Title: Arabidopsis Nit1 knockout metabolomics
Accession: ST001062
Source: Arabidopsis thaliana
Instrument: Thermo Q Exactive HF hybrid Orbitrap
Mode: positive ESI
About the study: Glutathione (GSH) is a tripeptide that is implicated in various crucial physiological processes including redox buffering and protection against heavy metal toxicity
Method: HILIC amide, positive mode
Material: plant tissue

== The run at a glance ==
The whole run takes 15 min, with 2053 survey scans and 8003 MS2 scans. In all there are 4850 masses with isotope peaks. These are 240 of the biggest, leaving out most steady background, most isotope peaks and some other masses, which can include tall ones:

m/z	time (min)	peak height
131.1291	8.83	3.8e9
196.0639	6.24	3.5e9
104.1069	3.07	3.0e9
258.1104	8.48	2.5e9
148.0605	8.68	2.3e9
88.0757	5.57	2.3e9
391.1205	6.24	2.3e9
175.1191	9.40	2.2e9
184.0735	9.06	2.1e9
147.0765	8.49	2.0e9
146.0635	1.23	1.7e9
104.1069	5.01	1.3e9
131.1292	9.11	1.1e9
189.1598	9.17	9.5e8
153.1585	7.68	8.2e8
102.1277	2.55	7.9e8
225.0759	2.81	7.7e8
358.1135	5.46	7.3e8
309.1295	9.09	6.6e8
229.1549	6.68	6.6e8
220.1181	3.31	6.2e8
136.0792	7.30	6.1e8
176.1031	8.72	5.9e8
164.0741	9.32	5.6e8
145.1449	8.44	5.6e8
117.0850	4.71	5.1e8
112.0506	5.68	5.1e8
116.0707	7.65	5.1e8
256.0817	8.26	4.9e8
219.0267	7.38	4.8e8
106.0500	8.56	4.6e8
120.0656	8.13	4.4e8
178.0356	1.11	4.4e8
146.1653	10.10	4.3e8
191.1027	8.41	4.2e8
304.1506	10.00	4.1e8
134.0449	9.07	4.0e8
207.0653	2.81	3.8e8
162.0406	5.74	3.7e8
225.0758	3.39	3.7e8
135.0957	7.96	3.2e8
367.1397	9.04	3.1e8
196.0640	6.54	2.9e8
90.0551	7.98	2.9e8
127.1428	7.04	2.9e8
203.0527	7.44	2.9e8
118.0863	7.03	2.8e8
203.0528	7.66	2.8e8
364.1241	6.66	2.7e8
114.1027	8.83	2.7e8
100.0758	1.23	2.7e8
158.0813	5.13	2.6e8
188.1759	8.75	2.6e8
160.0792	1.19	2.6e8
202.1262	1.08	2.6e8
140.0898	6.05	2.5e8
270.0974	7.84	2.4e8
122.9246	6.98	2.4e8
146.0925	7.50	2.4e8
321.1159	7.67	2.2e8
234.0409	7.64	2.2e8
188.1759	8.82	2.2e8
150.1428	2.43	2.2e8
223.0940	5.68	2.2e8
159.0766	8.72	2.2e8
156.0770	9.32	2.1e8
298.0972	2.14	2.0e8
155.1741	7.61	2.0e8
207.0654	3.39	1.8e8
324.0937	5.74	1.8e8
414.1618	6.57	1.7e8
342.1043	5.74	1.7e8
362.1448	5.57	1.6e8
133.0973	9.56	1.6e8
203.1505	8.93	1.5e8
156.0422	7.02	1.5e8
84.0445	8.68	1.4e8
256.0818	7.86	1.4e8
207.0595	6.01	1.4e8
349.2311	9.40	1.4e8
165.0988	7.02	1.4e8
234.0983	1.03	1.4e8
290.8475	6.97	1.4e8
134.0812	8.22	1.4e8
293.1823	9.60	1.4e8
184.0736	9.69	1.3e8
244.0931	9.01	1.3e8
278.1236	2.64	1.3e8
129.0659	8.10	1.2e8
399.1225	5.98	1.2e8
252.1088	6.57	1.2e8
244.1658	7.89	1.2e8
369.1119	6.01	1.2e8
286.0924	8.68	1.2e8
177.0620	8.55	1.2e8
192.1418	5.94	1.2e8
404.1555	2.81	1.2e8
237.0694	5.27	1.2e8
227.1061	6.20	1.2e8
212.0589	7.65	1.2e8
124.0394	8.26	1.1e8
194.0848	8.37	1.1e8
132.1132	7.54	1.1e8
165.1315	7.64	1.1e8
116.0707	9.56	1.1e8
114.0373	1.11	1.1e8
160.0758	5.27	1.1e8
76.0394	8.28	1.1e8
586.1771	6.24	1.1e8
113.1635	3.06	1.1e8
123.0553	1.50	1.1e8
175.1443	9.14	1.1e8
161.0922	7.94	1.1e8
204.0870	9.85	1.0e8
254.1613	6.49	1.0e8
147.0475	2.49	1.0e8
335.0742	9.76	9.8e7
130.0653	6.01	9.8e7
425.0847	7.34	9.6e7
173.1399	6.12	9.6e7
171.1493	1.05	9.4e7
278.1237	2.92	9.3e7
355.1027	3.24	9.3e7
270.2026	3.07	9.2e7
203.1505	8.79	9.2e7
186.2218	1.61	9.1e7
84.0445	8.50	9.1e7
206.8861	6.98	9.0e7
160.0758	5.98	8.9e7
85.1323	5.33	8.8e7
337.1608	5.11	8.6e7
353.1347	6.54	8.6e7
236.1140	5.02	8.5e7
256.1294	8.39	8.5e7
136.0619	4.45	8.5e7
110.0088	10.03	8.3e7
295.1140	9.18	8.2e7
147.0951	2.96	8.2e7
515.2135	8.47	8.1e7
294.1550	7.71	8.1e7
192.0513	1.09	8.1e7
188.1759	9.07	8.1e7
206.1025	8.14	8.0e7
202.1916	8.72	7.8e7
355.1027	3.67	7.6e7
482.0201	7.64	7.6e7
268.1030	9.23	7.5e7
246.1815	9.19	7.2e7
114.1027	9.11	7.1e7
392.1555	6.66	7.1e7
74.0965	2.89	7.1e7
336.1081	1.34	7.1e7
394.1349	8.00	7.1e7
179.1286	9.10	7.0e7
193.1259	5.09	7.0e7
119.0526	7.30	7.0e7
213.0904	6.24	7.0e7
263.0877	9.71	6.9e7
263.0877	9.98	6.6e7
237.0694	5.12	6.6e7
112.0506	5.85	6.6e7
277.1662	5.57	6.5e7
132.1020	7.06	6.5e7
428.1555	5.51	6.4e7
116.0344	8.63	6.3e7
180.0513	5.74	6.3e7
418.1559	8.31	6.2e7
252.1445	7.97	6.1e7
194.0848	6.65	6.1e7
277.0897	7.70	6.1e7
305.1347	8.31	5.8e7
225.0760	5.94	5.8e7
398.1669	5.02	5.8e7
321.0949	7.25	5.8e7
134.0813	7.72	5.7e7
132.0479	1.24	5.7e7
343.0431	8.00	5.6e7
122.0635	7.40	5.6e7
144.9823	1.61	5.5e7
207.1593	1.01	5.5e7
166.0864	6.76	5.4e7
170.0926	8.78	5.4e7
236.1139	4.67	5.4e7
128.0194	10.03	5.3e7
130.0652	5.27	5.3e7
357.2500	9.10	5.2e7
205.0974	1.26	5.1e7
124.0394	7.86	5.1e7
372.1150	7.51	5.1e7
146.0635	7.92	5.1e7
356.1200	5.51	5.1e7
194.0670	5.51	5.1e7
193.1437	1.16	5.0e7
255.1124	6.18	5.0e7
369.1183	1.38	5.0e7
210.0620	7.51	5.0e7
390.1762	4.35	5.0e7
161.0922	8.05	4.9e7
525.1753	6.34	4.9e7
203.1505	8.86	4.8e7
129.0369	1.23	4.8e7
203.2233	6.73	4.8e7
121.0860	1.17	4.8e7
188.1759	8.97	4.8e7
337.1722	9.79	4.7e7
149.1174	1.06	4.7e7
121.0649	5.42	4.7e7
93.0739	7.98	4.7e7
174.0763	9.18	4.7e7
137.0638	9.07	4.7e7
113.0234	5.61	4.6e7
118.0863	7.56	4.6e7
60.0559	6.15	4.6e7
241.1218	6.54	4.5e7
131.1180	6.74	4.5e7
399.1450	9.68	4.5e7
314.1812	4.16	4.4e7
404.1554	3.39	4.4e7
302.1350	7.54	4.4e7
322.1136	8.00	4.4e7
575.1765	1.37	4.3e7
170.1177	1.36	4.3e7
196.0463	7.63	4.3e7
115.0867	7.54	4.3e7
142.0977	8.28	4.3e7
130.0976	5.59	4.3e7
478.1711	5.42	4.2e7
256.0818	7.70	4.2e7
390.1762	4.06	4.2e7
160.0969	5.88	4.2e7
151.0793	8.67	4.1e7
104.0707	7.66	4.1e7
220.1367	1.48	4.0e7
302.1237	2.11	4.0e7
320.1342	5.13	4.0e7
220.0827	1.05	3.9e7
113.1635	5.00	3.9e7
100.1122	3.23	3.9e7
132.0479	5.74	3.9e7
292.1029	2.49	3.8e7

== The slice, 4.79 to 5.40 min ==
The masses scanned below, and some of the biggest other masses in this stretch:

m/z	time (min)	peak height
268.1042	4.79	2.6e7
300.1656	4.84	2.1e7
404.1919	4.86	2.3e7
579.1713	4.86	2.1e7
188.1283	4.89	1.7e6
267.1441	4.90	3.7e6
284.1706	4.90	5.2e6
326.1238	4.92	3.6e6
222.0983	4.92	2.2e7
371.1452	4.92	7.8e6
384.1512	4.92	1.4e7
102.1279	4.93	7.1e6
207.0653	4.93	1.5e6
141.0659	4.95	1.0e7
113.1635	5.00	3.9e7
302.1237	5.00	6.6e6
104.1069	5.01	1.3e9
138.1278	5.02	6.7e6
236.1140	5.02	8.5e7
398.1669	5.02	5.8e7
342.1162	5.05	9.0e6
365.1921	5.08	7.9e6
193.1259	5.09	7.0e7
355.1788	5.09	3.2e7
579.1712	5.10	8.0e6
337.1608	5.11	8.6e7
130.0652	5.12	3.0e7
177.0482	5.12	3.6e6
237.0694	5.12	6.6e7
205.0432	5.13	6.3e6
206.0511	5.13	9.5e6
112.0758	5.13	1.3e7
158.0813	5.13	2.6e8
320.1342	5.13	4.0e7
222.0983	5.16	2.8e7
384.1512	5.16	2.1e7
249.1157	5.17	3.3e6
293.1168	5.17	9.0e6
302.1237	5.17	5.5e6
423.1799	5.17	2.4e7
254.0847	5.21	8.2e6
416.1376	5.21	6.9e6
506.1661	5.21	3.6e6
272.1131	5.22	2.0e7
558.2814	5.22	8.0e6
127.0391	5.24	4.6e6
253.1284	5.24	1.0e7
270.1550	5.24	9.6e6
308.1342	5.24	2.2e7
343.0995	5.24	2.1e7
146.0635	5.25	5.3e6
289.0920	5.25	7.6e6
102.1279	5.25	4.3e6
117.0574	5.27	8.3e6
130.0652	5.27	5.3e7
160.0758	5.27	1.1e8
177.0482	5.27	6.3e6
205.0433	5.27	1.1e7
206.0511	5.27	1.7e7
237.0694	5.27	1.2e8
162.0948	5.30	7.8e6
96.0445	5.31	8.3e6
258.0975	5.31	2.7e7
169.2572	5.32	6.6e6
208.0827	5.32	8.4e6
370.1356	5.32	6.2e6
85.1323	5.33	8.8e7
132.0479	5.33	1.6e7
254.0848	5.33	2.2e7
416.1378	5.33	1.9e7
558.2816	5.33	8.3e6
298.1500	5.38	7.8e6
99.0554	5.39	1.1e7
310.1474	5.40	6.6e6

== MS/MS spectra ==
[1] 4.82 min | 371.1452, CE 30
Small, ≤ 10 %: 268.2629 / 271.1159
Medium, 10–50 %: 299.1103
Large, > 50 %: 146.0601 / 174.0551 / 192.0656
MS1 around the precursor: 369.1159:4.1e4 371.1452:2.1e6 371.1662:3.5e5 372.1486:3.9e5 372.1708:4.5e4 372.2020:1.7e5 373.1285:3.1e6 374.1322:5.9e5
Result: Ion C16H23N2O8+, likely [M+NH4]+ of C16H19NO8; structure open.
Peaks:
m/z 146.0601 C9H8NO+
m/z 174.0551 C10H8NO2+ loss of C6H15NO6
m/z 192.0656 C10H10NO3+ loss of C6H13NO5
Possible structures for C16H19NO8 [M+NH4]+ (probability):
2-oxindole-3-acetyl-glucose, O=C(CC1C(=O)Nc2ccccc21)OC1OC(CO)C(O)C(O)C1O (0.35)
O=C(O)Cc1cn(OC2OC(CO)C(O)C(O)C2O)c2ccccc12 (0.03)
O=C(O)CC1C(=O)N(C2OC(CO)C(O)C(O)C2O)c2ccccc21 (0.03)
none of these (0.59)

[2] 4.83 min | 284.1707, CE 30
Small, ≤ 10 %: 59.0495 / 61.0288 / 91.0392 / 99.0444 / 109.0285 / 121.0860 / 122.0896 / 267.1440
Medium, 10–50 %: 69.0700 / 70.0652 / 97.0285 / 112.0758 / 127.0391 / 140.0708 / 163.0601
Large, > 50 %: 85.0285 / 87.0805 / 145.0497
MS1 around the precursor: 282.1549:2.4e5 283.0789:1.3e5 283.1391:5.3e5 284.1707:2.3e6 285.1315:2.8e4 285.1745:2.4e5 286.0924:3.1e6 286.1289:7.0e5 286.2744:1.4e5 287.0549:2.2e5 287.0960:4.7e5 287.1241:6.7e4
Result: Ion formula C11H26NO7+; adduct and structure open.
Peaks:
m/z 59.0495 C3H7O+
m/z 61.0288 C2H5O2+
m/z 69.0700 C5H9+
m/z 85.0285 C4H5O2+
m/z 87.0805 C5H11O+ loss of C6H15NO6
m/z 91.0392 C3H7O3+ loss of C8H19NO4
m/z 97.0285 C5H5O2+
m/z 109.0285 C6H5O2+
m/z 127.0391 C6H7O3+
m/z 145.0497 C6H9O4+
m/z 267.1440 C11H23O7+ loss of NH3

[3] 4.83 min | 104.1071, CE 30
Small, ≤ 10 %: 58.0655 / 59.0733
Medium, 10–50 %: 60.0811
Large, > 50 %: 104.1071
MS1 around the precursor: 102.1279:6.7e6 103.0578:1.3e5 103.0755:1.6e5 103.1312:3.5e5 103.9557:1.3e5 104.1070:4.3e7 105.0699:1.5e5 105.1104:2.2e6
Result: Best structure, with high confidence: Choline, C[N+](C)(C)CCO (C5H14NO, [M]+). Class: Organonitrogen compounds.
Peaks:
m/z 58.0655 C3H8N+ dimethyliminium
m/z 60.0811 C3H10N+ protonated trimethylamine
m/z 104.1071 C5H14NO+ precursor
Possible structures for C5H14NO [M]+ (probability):
Choline, C[N+](C)(C)CCO (0.93)
none of these (0.07)

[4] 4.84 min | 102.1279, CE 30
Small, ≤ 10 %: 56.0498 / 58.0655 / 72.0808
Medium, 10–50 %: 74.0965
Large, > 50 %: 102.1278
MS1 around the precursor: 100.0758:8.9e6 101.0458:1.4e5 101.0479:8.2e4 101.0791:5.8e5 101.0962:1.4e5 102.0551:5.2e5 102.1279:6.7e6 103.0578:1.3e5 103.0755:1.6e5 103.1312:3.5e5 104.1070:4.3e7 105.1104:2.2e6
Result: Ion C6H16N+, likely [M+H]+ of C6H15N; structure open. Class: Organonitrogen compounds.
Peaks:
m/z 58.0655 C3H8N+ loss of C3H8
m/z 72.0808 C4H10N+ loss of C2H6
m/z 74.0965 C4H12N+ loss of C2H4
m/z 102.1278 C6H16N+ precursor
Possible structures for C6H15N [M+H]+ (probability):
Triethylamine, CCN(CC)CC (0.45)
none of these (0.55)

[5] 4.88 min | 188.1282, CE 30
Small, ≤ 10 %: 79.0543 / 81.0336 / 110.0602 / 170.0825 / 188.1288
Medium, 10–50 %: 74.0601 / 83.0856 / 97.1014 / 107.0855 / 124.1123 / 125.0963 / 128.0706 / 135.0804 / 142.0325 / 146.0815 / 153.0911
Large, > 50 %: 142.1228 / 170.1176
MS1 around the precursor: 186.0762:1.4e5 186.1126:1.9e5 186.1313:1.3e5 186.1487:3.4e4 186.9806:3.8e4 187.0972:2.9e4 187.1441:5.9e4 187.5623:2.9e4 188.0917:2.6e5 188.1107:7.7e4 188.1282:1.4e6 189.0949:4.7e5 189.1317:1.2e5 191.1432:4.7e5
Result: Ion C9H18NO3+, likely [M+H]+ of C9H17NO3; structure open. Class: Fatty Acyls.
Peaks:
m/z 74.0601 C3H8NO+ loss of C6H10O2
m/z 79.0543 C6H7+
m/z 81.0336 C5H5O+
m/z 83.0856 C6H11+ loss of C3H7NO3
m/z 97.1014 C7H13+ loss of C2H5NO3
m/z 107.0855 C8H11+
m/z 110.0602 C6H8NO+
m/z 124.1123 C8H14N+ loss of CH2O2 + H2O
m/z 125.0963 C8H13O+ loss of CH5NO2
m/z 128.0706 C6H10NO2+ loss of C3H8O
m/z 135.0804 C9H11O+ loss of 2 H2O + NH3
m/z 142.1228 C8H16NO+ loss of CH2O2
m/z 146.0815 C6H12NO3+ loss of C3H6
m/z 153.0911 C9H13O2+ loss of H2O + NH3
m/z 170.1176 C9H16NO2+ loss of H2O
m/z 188.1288 C9H18NO3+ precursor
Possible structures for C9H17NO3 [M+H]+ (probability):
9-amino-9-oxononanoic acid, NC(=O)CCCCCCCC(=O)O (0.34)
8-amino-7-oxononanoic acid, CC(N)C(=O)CCCCCC(=O)O (0.07)
8-amino-2-methyl-8-oxooctanoic acid, CC(CCCCCC(N)=O)C(=O)O (0.05)
none of these (0.54)

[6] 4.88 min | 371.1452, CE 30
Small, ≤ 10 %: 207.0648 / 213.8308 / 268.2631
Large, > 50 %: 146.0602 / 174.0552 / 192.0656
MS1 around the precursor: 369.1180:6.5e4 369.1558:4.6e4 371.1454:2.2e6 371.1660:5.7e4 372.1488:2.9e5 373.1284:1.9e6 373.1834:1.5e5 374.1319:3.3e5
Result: Ion C16H23N2O8+, likely [M+NH4]+ of C16H19NO8; structure open.
Peaks:
m/z 146.0602 C9H8NO+
m/z 174.0552 C10H8NO2+ loss of C6H15NO6
m/z 192.0656 C10H10NO3+ loss of C6H13NO5
Possible structures for C16H19NO8 [M+NH4]+ (probability):
2-oxindole-3-acetyl-glucose, O=C(CC1C(=O)Nc2ccccc21)OC1OC(CO)C(O)C(O)C1O (0.35)
O=C(O)Cc1cn(OC2OC(CO)C(O)C(O)C2O)c2ccccc12 (0.03)
O=C(O)CC1C(=O)N(C2OC(CO)C(O)C(O)C2O)c2ccccc21 (0.03)
none of these (0.59)

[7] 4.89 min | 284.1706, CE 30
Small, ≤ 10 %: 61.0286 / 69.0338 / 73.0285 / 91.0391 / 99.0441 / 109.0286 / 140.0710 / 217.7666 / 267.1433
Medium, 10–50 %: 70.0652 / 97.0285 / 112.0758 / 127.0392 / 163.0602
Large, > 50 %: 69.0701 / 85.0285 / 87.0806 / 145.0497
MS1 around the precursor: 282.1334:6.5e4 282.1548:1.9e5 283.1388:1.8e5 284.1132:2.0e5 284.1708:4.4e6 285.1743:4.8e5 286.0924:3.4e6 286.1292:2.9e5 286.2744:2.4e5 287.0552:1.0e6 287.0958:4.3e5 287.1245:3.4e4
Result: Ion formula C11H26NO7+; adduct and structure open.
Peaks:
m/z 61.0286 C2H5O2+
m/z 69.0338 C4H5O+
m/z 69.0701 C5H9+
m/z 85.0285 C4H5O2+
m/z 87.0806 C5H11O+ loss of C6H15NO6
m/z 91.0391 C3H7O3+ loss of C8H19NO4
m/z 97.0285 C5H5O2+
m/z 99.0441 C5H7O2+
m/z 109.0286 C6H5O2+
m/z 127.0392 C6H7O3+
m/z 145.0497 C6H9O4+
m/z 267.1433 C11H23O7+ loss of NH3

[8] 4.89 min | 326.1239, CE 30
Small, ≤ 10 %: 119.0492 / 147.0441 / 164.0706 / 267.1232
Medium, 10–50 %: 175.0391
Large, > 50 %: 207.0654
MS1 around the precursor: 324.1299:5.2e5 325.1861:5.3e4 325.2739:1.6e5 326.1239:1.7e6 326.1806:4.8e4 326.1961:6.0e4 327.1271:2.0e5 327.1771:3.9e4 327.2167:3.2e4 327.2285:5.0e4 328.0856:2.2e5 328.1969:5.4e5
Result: Ion formula C15H20NO7+; adduct and structure open.
Peaks:
m/z 119.0492 C8H7O+
m/z 147.0441 C9H7O2+ loss of C6H13NO5
m/z 164.0706 C9H10NO2+ loss of C6H10O5
m/z 175.0391 C10H7O3+ loss of C5H13NO4
m/z 207.0654 C11H11O4+ loss of C4H9NO3

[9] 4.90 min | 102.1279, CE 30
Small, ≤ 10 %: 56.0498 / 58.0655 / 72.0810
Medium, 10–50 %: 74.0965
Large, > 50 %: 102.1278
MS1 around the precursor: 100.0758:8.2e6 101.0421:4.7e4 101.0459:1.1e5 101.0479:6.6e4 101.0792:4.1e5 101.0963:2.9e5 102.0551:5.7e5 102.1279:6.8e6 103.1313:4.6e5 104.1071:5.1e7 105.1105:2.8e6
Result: Ion C6H16N+, likely [M+H]+ of C6H15N; structure open. Class: Organonitrogen compounds.
Peaks:
m/z 58.0655 C3H8N+ loss of C3H8
m/z 72.0810 C4H10N+ loss of C2H6
m/z 74.0965 C4H12N+ loss of C2H4
m/z 102.1278 C6H16N+ precursor
Possible structures for C6H15N [M+H]+ (probability):
Triethylamine, CCN(CC)CC (0.45)
none of these (0.55)

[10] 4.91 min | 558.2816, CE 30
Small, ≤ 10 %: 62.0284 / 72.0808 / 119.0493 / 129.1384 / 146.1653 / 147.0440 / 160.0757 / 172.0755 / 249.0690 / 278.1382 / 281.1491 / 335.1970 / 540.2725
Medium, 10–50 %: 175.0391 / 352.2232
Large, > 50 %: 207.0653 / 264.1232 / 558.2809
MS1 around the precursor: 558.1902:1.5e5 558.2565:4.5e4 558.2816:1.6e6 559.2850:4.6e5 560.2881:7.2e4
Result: Ion C29H40N3O8+, likely [M+H]+ of C29H39N3O8; structure open.
Peaks:
m/z 72.0808 C4H10N+
m/z 147.0440 C9H7O2+
m/z 160.0757 C10H10NO+
m/z 175.0391 C10H7O3+
m/z 207.0653 C11H11O4+
m/z 264.1232 C14H18NO4+
m/z 278.1382 C15H20NO4+
m/z 281.1491 C14H21N2O4+
m/z 335.1970 C18H27N2O4+
m/z 352.2232 C18H30N3O4+
m/z 558.2809 C29H40N3O8+ precursor
Possible structures for C29H39N3O8 [M+H]+ (probability):
N(1),N(8)-bis(sinapoyl)-spermidine, COc1cc(C=CC(=O)NCCCCNCCCNC(=O)C=Cc2cc(OC)c(O)c(OC)c2)cc(OC)c1O (0.54)
COc1cc(C=CC(=O)NCCCCN(CCCN)C(=O)C=Cc2cc(OC)c(O)c(OC)c2)cc(OC)c1O (0.11)
COc1cc(C=CC(=O)NCCCN(CCCCN)C(=O)C=Cc2cc(OC)c(O)c(OC)c2)cc(OC)c1O (0.09)
none of these (0.26)

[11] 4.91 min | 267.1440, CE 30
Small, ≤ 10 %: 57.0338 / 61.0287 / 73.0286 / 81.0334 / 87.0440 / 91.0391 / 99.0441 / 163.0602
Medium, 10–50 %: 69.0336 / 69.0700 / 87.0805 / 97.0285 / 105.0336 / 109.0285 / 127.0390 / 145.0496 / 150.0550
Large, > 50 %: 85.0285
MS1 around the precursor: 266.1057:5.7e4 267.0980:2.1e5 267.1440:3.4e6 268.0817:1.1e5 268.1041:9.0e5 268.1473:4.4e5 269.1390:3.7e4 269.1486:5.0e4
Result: Ion C11H23O7+, likely [M+H]+ of C11H22O7; structure open.
Peaks:
m/z 61.0287 C2H5O2+
m/z 69.0336 C4H5O+
m/z 69.0700 C5H9+ loss of C6H14O7
m/z 85.0285 C4H5O2+
m/z 87.0805 C5H11O+ loss of C6H12O6
m/z 91.0391 C3H7O3+ loss of C8H16O4
m/z 97.0285 C5H5O2+
m/z 105.0336 C7H5O+
m/z 109.0285 C6H5O2+
m/z 127.0390 C6H7O3+
m/z 145.0496 C6H9O4+
m/z 163.0602 C6H11O5+ loss of C5H12O2

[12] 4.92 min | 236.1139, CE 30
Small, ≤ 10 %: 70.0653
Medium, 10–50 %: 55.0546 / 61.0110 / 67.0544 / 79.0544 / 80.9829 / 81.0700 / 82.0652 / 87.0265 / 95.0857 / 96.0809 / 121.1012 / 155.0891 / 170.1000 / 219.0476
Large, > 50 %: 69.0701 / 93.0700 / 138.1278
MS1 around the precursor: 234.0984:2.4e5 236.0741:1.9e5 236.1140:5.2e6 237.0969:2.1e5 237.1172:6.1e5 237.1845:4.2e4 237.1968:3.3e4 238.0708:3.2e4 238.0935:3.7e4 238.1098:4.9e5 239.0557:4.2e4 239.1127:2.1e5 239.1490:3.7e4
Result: Ion formula probably C10H22NOS2+.
Peaks:
m/z 55.0546 C4H7+ loss of C6H15NOS2
m/z 61.0110 C2H5S+ loss of C8H17NOS
m/z 67.0544 C5H7+
m/z 69.0701 C5H9+ loss of C5H13NOS2
m/z 70.0653 C4H8N+ loss of C6H14OS2
m/z 79.0544 C6H7+
m/z 80.9829 CH5S2+ loss of C9H17NO
m/z 81.0700 C6H9+
m/z 82.0652 C5H8N+
m/z 87.0265 C4H7S+ loss of C6H15NOS
m/z 93.0700 C7H9+
m/z 95.0857 C7H11+
m/z 96.0809 C6H10N+
m/z 121.1012 C9H13+
m/z 138.1278 C9H16N+
m/z 155.0891 C9H15S+
m/z 170.1000 C9H16NS+

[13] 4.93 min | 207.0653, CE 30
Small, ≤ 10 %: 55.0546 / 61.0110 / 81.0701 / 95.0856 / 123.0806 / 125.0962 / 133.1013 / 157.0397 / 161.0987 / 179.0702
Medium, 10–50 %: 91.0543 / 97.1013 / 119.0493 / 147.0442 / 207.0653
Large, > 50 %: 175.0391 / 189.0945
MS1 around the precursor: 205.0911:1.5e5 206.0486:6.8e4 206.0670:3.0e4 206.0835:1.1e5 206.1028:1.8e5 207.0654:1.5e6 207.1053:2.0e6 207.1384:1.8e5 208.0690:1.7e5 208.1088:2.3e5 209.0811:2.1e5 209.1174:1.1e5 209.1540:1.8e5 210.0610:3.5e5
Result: [M+H-H2O]+ of C11H12O5; probably Sinapic acid, COc1cc(C=CC(=O)O)cc(OC)c1O or a near isomer. The spectrum may be mixed.
Peaks:
m/z 55.0546 C4H7+ loss of C7H4O4
m/z 91.0543 C7H7+ loss of C4H4O4
m/z 119.0493 C8H7O+ loss of C3H4O3
m/z 123.0806 C8H11O+ loss of C3O3
m/z 147.0442 C9H7O2+ loss of C2H4O2
m/z 175.0391 C10H7O3+ loss of CH4O
m/z 179.0702 C10H11O3+ loss of CO
m/z 207.0653 C11H11O4+ precursor
Possible structures for C11H12O5 [M+H-H2O]+ (probability):
Sinapic acid, COc1cc(C=CC(=O)O)cc(OC)c1O (0.23)
3-hydroxy-1-(4-hydroxy-3,5-dimethoxyphenyl)prop-2-en-1-one, COc1cc(C(=O)C=CO)cc(OC)c1O (0.04)
none of these (0.73)

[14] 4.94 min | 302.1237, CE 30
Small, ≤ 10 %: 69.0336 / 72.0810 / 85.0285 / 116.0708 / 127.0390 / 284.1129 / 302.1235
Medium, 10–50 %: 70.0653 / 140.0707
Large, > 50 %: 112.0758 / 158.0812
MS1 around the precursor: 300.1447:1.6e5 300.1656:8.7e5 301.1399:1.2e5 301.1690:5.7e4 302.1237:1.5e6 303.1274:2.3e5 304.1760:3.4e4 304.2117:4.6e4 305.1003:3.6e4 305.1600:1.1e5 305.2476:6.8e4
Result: Ion formula C13H20NO7+; adduct and structure open.
Peaks:
m/z 69.0336 C4H5O+
m/z 70.0653 C4H8N+
m/z 112.0758 C6H10NO+ loss of C7H10O6
m/z 127.0390 C6H7O3+ loss of C7H13NO4
m/z 140.0707 C7H10NO2+ loss of C6H10O5
m/z 158.0812 C7H12NO3+ loss of C6H8O4
m/z 302.1235 C13H20NO7+ precursor

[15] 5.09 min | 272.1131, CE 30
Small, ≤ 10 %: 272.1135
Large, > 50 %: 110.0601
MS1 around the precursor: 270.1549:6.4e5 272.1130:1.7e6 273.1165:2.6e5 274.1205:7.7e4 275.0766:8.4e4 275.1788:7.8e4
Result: Ion formula C12H18NO6+; adduct and structure open.
Peaks:
m/z 110.0601 C6H8NO+ loss of C6H10O5
m/z 272.1135 C12H18NO6+ precursor

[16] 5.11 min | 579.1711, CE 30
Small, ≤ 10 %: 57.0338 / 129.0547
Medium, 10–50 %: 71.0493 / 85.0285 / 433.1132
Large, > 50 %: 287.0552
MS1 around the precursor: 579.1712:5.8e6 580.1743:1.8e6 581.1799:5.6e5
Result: [M+H]+, C27H30O14, CC1OC(Oc2cc(O)c3c(=O)c(OC4OC(C)C(O)C(O)C4O)c(-c4ccc(O)cc4)oc3c2)C(O)C(O)C1O, Kaempferitrin [level 2] Regioisomers cannot be ruled out by MS2. Compound class: Flavonoids.
Peaks:
m/z 57.0338 C3H5O+
m/z 71.0493 C4H7O+
m/z 85.0285 C4H5O2+
m/z 129.0547 C6H9O3+
m/z 287.0552 C15H11O6+
m/z 433.1132 C21H21O10+ loss of C6H10O4

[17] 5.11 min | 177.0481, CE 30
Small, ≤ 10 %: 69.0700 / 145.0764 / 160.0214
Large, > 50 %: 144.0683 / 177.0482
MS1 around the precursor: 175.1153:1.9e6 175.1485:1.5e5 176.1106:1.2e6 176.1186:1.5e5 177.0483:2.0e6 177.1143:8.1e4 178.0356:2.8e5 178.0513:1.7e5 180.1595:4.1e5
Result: Ion C9H9N2S+, likely [M+H]+ of C9H8N2S; structure open.
Peaks:
m/z 144.0683 C9H8N2+•
m/z 177.0482 C9H9N2S+ precursor

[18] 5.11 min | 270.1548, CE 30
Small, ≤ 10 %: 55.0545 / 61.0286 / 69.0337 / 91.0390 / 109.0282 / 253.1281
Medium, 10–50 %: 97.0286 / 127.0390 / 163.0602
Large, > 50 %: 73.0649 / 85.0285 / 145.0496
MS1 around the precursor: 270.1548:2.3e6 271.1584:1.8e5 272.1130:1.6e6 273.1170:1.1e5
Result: Ion C10H24NO7+, likely [M+NH4]+ of C10H20O7; structure open.
Peaks:
m/z 55.0545 C4H7+
m/z 69.0337 C4H5O+
m/z 73.0649 C4H9O+ loss of C6H15NO6
m/z 85.0285 C4H5O2+
m/z 91.0390 C3H7O3+ loss of C7H17NO4
m/z 97.0286 C5H5O2+
m/z 109.0282 C6H5O2+
m/z 127.0390 C6H7O3+
m/z 145.0496 C6H9O4+
m/z 253.1281 C10H21O7+ loss of NH3
Possible structures for C10H20O7 [M+NH4]+ (probability):
2,3-Butanediol glucoside, CC(O)C(C)OC1OC(CO)C(O)C(O)C1O (0.08)
2-(3-hydroxybutoxy)-6-(hydroxymethyl)oxane-3,4,5-triol, CC(O)CCOC1OC(CO)C(O)C(O)C1O (0.05)
none of these (0.87)

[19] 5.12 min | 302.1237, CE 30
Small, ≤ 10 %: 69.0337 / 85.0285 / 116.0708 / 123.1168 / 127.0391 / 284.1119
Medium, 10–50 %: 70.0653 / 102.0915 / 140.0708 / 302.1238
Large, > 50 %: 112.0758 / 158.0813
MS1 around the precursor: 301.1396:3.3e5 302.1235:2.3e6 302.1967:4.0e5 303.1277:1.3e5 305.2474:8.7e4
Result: Ion formula C13H20NO7+; adduct and structure open.
Peaks:
m/z 69.0337 C4H5O+
m/z 70.0653 C4H8N+
m/z 102.0915 C5H12NO+
m/z 112.0758 C6H10NO+ loss of C7H10O6
m/z 127.0391 C6H7O3+ loss of C7H13NO4
m/z 140.0708 C7H10NO2+ loss of C6H10O5
m/z 158.0813 C7H12NO3+ loss of C6H8O4
m/z 302.1238 C13H20NO7+ precursor

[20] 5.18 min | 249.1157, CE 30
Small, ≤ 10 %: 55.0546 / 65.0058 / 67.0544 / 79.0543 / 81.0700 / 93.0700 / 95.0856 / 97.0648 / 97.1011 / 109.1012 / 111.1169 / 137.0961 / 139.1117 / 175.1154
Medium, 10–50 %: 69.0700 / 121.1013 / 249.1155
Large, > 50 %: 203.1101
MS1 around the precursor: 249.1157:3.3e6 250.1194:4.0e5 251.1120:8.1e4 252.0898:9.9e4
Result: Ion C11H21O4S+, likely [M+H]+ of C11H20O4S; structure open.
Peaks:
m/z 55.0546 C4H7+ loss of C7H14O4S
m/z 65.0058 CH5OS+ loss of C10H16O3
m/z 69.0700 C5H9+ loss of C6H12O4S
m/z 81.0700 C6H9+ loss of C5H12O4S
m/z 93.0700 C7H9+
m/z 95.0856 C7H11+ loss of C4H10O4S
m/z 111.1169 C8H15+ loss of C3H6O4S
m/z 121.1013 C9H13+
m/z 137.0961 C9H13O+
m/z 139.1117 C9H15O+ loss of C2H6O3S
m/z 175.1154 C9H19OS+ loss of C2H2O3
m/z 203.1101 C10H19O2S+ loss of CH2O2
m/z 249.1155 C11H21O4S+ precursor

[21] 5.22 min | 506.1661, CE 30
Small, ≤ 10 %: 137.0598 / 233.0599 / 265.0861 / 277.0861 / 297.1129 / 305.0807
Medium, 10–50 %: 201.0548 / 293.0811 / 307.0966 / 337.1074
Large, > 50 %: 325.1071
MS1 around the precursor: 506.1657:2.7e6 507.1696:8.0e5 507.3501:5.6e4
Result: Ion formula C24H28NO11+; adduct and structure open.
Peaks:
m/z 137.0598 C8H9O2+
m/z 201.0548 C12H9O3+
m/z 265.0861 C17H13O3+
m/z 293.0811 C18H13O4+
m/z 307.0966 C19H15O4+ loss of C5H13NO7
m/z 325.1071 C19H17O5+ loss of C5H11NO6
m/z 337.1074 C20H17O5+ loss of C4H11NO6

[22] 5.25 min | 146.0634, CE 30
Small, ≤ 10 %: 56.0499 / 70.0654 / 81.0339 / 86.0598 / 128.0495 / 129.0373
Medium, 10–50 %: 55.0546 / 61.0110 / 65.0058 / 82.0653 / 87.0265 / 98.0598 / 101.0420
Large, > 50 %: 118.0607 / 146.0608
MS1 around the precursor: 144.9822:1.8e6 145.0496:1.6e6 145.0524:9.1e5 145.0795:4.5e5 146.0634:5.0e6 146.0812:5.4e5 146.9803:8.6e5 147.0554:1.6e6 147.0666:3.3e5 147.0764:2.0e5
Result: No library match. No formula scored well. Precursor loses NH3 to 129.0373, CH3NO to 101.0420, CH4S to 98.0598. Small ions: 98.0598 C5H8NO+, 86.0598 C4H8NO+, 82.0653 C5H8N+, 70.0654 C4H8N+, 56.0499 C3H6N+, 55.0546 C4H7+.

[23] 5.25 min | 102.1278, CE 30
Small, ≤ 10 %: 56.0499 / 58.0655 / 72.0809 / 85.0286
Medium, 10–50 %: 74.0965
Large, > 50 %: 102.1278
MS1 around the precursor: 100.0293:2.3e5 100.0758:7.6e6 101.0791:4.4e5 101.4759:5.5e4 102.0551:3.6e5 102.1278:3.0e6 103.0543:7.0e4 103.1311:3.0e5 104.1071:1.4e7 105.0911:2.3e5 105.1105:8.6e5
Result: Ion C6H16N+, likely [M+H]+ of C6H15N; structure open. Class: Organonitrogen compounds.
Peaks:
m/z 58.0655 C3H8N+ loss of C3H8
m/z 72.0809 C4H10N+ loss of C2H6
m/z 74.0965 C4H12N+ loss of C2H4
m/z 102.1278 C6H16N+ precursor
Possible structures for C6H15N [M+H]+ (probability):
Triethylamine, CCN(CC)CC (0.45)
none of these (0.55)

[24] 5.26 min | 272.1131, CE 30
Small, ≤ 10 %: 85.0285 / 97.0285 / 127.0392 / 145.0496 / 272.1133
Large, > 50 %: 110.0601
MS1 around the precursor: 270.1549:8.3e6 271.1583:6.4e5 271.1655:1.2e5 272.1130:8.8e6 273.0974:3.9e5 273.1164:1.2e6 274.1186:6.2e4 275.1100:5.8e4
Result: Ion formula C12H18NO6+; adduct and structure open.
Peaks:
m/z 85.0285 C4H5O2+ loss of C8H13NO4
m/z 110.0601 C6H8NO+ loss of C6H10O5
m/z 272.1133 C12H18NO6+ precursor

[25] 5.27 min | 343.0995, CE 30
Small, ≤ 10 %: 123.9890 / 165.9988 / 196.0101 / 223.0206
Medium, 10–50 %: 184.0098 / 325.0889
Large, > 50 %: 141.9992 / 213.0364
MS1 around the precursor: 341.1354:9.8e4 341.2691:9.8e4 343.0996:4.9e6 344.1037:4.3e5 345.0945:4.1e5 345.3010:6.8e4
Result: Ion C11H23N2O6S2+, likely [M+H]+ of C11H22N2O6S2; structure open. Class: Carboxylic acids and derivatives.
Peaks:
m/z 123.9890 C2H6NOS2+
m/z 141.9992 C2H8NO2S2+
m/z 184.0098 C4H10NO3S2+ loss of C7H13NO3
m/z 196.0101 C5H10NO3S2+ loss of C6H13NO3
m/z 213.0364 C5H13N2O3S2+ loss of C6H10O3
m/z 223.0206 C6H11N2O3S2+ loss of C5H12O3
m/z 325.0889 C11H21N2O5S2+ loss of H2O
Possible structures for C11H22N2O6S2 [M+H]+ (probability):
CC(C)(CO)C(O)C(=O)NCCC(=O)NCCS(=O)(O)=S (in silico) (0.22)
none of these (0.78)

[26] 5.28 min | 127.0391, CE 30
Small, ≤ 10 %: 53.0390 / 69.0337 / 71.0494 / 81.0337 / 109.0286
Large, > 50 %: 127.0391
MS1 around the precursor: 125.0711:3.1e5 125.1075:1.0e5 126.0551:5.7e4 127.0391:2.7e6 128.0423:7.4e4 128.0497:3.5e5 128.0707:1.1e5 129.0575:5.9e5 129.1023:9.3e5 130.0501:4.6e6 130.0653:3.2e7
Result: Ion formula C6H7O3+; adduct and structure open. Class: Pyrans.
Peaks:
m/z 53.0390 C4H5+ loss of C2H2O3
m/z 69.0337 C4H5O+ loss of C2H2O2
m/z 71.0494 C4H7O+ loss of C2O2
m/z 81.0337 C5H5O+ loss of CH2O2
m/z 109.0286 C6H5O2+ loss of H2O
m/z 127.0391 C6H7O3+ precursor

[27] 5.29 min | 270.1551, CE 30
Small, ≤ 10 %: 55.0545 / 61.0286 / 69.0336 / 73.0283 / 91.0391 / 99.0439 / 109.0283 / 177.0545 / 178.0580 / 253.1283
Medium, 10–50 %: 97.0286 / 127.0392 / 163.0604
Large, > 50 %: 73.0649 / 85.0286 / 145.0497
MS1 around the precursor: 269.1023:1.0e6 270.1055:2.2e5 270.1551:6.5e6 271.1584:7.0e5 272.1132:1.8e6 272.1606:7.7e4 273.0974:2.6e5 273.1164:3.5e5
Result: Ion C10H24NO7+, likely [M+NH4]+ of C10H20O7; structure open.
Peaks:
m/z 55.0545 C4H7+
m/z 61.0286 C2H5O2+
m/z 69.0336 C4H5O+
m/z 73.0649 C4H9O+ loss of C6H15NO6
m/z 85.0286 C4H5O2+
m/z 91.0391 C3H7O3+ loss of C7H17NO4
m/z 97.0286 C5H5O2+
m/z 99.0439 C5H7O2+
m/z 109.0283 C6H5O2+
m/z 127.0392 C6H7O3+
m/z 145.0497 C6H9O4+
m/z 253.1283 C10H21O7+ loss of NH3
Possible structures for C10H20O7 [M+NH4]+ (probability):
2,3-Butanediol glucoside, CC(O)C(C)OC1OC(CO)C(O)C(O)C1O (0.08)
2-(3-hydroxybutoxy)-6-(hydroxymethyl)oxane-3,4,5-triol, CC(O)CCOC1OC(CO)C(O)C(O)C1O (0.05)
none of these (0.87)

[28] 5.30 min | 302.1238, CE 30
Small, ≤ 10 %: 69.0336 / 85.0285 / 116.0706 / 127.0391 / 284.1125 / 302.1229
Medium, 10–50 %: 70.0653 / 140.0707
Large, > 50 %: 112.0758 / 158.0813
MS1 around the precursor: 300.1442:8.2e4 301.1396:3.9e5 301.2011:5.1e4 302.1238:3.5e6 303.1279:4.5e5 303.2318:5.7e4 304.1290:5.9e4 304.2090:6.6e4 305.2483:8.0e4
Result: Ion formula C13H20NO7+; adduct and structure open.
Peaks:
m/z 69.0336 C4H5O+
m/z 70.0653 C4H8N+
m/z 112.0758 C6H10NO+ loss of C7H10O6
m/z 127.0391 C6H7O3+ loss of C7H13NO4
m/z 140.0707 C7H10NO2+ loss of C6H10O5
m/z 158.0813 C7H12NO3+ loss of C6H8O4
m/z 302.1229 C13H20NO7+ precursor

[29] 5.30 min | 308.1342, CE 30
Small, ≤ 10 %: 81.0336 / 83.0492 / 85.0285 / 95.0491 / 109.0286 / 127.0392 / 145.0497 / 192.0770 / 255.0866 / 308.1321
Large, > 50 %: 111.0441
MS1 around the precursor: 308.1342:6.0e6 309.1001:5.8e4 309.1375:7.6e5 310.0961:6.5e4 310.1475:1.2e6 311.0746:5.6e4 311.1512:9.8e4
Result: Ion formula C12H22NO8+; adduct and structure open. Class: Organooxygen compounds.
Peaks:
m/z 81.0336 C5H5O+
m/z 83.0492 C5H7O+
m/z 85.0285 C4H5O2+
m/z 111.0441 C6H7O2+ loss of C6H15NO6
m/z 255.0866 C12H15O6+ loss of 2 H2O + NH3
m/z 308.1321 C12H22NO8+ precursor

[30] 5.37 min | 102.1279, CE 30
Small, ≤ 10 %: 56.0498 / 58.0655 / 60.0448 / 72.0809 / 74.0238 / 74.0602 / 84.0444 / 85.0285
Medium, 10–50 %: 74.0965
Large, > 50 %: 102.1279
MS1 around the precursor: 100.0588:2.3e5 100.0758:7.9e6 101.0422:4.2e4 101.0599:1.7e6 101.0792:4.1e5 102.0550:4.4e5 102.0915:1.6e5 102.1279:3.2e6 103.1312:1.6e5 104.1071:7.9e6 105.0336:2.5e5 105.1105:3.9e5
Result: Tentatively Triethylamine, CCN(CC)CC (C6H15N, [M+H]+). Class: Organonitrogen compounds.
Peaks:
m/z 58.0655 C3H8N+ loss of C3H8
m/z 72.0809 C4H10N+ loss of C2H6
m/z 74.0965 C4H12N+ loss of C2H4
m/z 102.1279 C6H16N+ precursor
Possible structures for C6H15N [M+H]+ (probability):
Triethylamine, CCN(CC)CC (0.52)
none of these (0.48)

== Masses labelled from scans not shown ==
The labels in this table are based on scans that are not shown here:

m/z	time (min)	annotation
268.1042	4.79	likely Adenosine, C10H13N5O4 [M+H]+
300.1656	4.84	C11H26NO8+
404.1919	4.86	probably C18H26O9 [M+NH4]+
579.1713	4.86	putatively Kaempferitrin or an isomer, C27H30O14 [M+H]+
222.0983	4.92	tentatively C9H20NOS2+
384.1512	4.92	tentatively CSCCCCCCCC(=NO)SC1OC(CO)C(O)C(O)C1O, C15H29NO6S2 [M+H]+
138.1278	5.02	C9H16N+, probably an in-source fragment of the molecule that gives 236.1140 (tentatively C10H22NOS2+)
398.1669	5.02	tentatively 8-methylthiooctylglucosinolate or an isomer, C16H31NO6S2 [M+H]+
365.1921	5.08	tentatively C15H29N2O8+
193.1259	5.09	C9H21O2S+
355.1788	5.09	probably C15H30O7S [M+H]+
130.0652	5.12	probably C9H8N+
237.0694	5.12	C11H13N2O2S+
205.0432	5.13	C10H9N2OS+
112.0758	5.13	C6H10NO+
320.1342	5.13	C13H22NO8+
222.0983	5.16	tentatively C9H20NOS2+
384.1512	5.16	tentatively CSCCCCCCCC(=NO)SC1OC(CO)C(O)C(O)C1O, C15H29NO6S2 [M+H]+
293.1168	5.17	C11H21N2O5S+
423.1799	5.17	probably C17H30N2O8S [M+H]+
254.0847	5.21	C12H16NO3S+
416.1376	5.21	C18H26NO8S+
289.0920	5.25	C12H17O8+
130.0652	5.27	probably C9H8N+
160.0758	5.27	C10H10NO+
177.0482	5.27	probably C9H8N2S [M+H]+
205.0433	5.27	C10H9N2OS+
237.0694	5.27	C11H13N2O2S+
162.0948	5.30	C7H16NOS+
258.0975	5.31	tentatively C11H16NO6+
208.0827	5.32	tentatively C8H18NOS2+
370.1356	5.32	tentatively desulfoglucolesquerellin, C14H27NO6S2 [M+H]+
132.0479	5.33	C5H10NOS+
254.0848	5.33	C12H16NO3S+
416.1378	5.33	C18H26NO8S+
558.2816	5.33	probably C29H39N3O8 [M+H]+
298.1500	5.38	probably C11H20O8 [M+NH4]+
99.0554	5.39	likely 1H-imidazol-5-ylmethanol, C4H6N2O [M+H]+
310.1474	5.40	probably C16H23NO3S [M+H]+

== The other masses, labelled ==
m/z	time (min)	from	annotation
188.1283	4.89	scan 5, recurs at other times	probably C9H17NO3 [M+H]+ (perhaps background, or a peak's tail)
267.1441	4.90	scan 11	probably C11H22O7 [M+H]+
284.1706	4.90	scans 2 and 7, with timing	probably [M+NH4]+ of the molecule that gives 267.1441 (C11H22O7)
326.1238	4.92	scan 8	C15H20NO7+
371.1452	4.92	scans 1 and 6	probably C16H19NO8 [M+NH4]+
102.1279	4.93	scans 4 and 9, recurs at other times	probably C6H15N [M+H]+ (perhaps background, or a peak's tail)
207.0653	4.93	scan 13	likely Sinapic acid or an isomer, C11H12O5 [M+H-H2O]+ (the spectrum may be mixed)
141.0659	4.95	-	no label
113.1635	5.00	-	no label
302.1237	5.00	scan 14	C13H20NO7+
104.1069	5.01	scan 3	Choline, C5H14NO [M]+
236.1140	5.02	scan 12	tentatively C10H22NOS2+
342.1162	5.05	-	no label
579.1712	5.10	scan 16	putatively Kaempferitrin or an isomer, C27H30O14 [M+H]+
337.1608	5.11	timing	probably [M+NH4]+ of the molecule that gives 320.1342 (C13H21NO8)
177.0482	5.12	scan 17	probably C9H8N2S [M+H]+
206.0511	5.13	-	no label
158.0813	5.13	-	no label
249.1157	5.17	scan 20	probably C11H20O4S [M+H]+
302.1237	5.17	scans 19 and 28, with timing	probably [M+H-H2O]+ of the molecule that gives 320.1342 (C13H21NO8)
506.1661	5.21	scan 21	C24H28NO11+
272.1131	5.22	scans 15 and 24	C12H18NO6+
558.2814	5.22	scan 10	probably C29H39N3O8 [M+H]+
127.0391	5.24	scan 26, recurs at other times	C6H7O3+ (perhaps background, or a peak's tail)
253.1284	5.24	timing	probably [M+H]+ of the molecule that gives 270.1550 (C10H20O7)
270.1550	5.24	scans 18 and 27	probably C10H20O7 [M+NH4]+
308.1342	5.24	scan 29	C12H22NO8+
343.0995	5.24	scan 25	probably C11H22N2O6S2 [M+H]+
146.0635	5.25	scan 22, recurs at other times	no label (perhaps background, or a peak's tail)
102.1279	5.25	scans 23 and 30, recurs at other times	tentatively Triethylamine, C6H15N [M+H]+, usually a lab contaminant (perhaps background, or a peak's tail)
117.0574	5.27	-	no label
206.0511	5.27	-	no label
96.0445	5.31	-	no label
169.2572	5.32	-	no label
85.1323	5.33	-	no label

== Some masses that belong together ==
- At 4.90 min, 2 masses probably come from one molecule, C11H22O7: 267.1441 [M+H]+ and 284.1706 [M+NH4]+.
- At 5.13 min, 3 masses probably come from one molecule, C13H21NO8: 320.1342 [M+H]+, 337.1608 [M+NH4]+ and 302.1237 [M+H-H2O]+.
- At 5.24 min, 2 masses probably come from one molecule, C10H20O7: 270.1550 [M+NH4]+ and 253.1284 [M+H]+.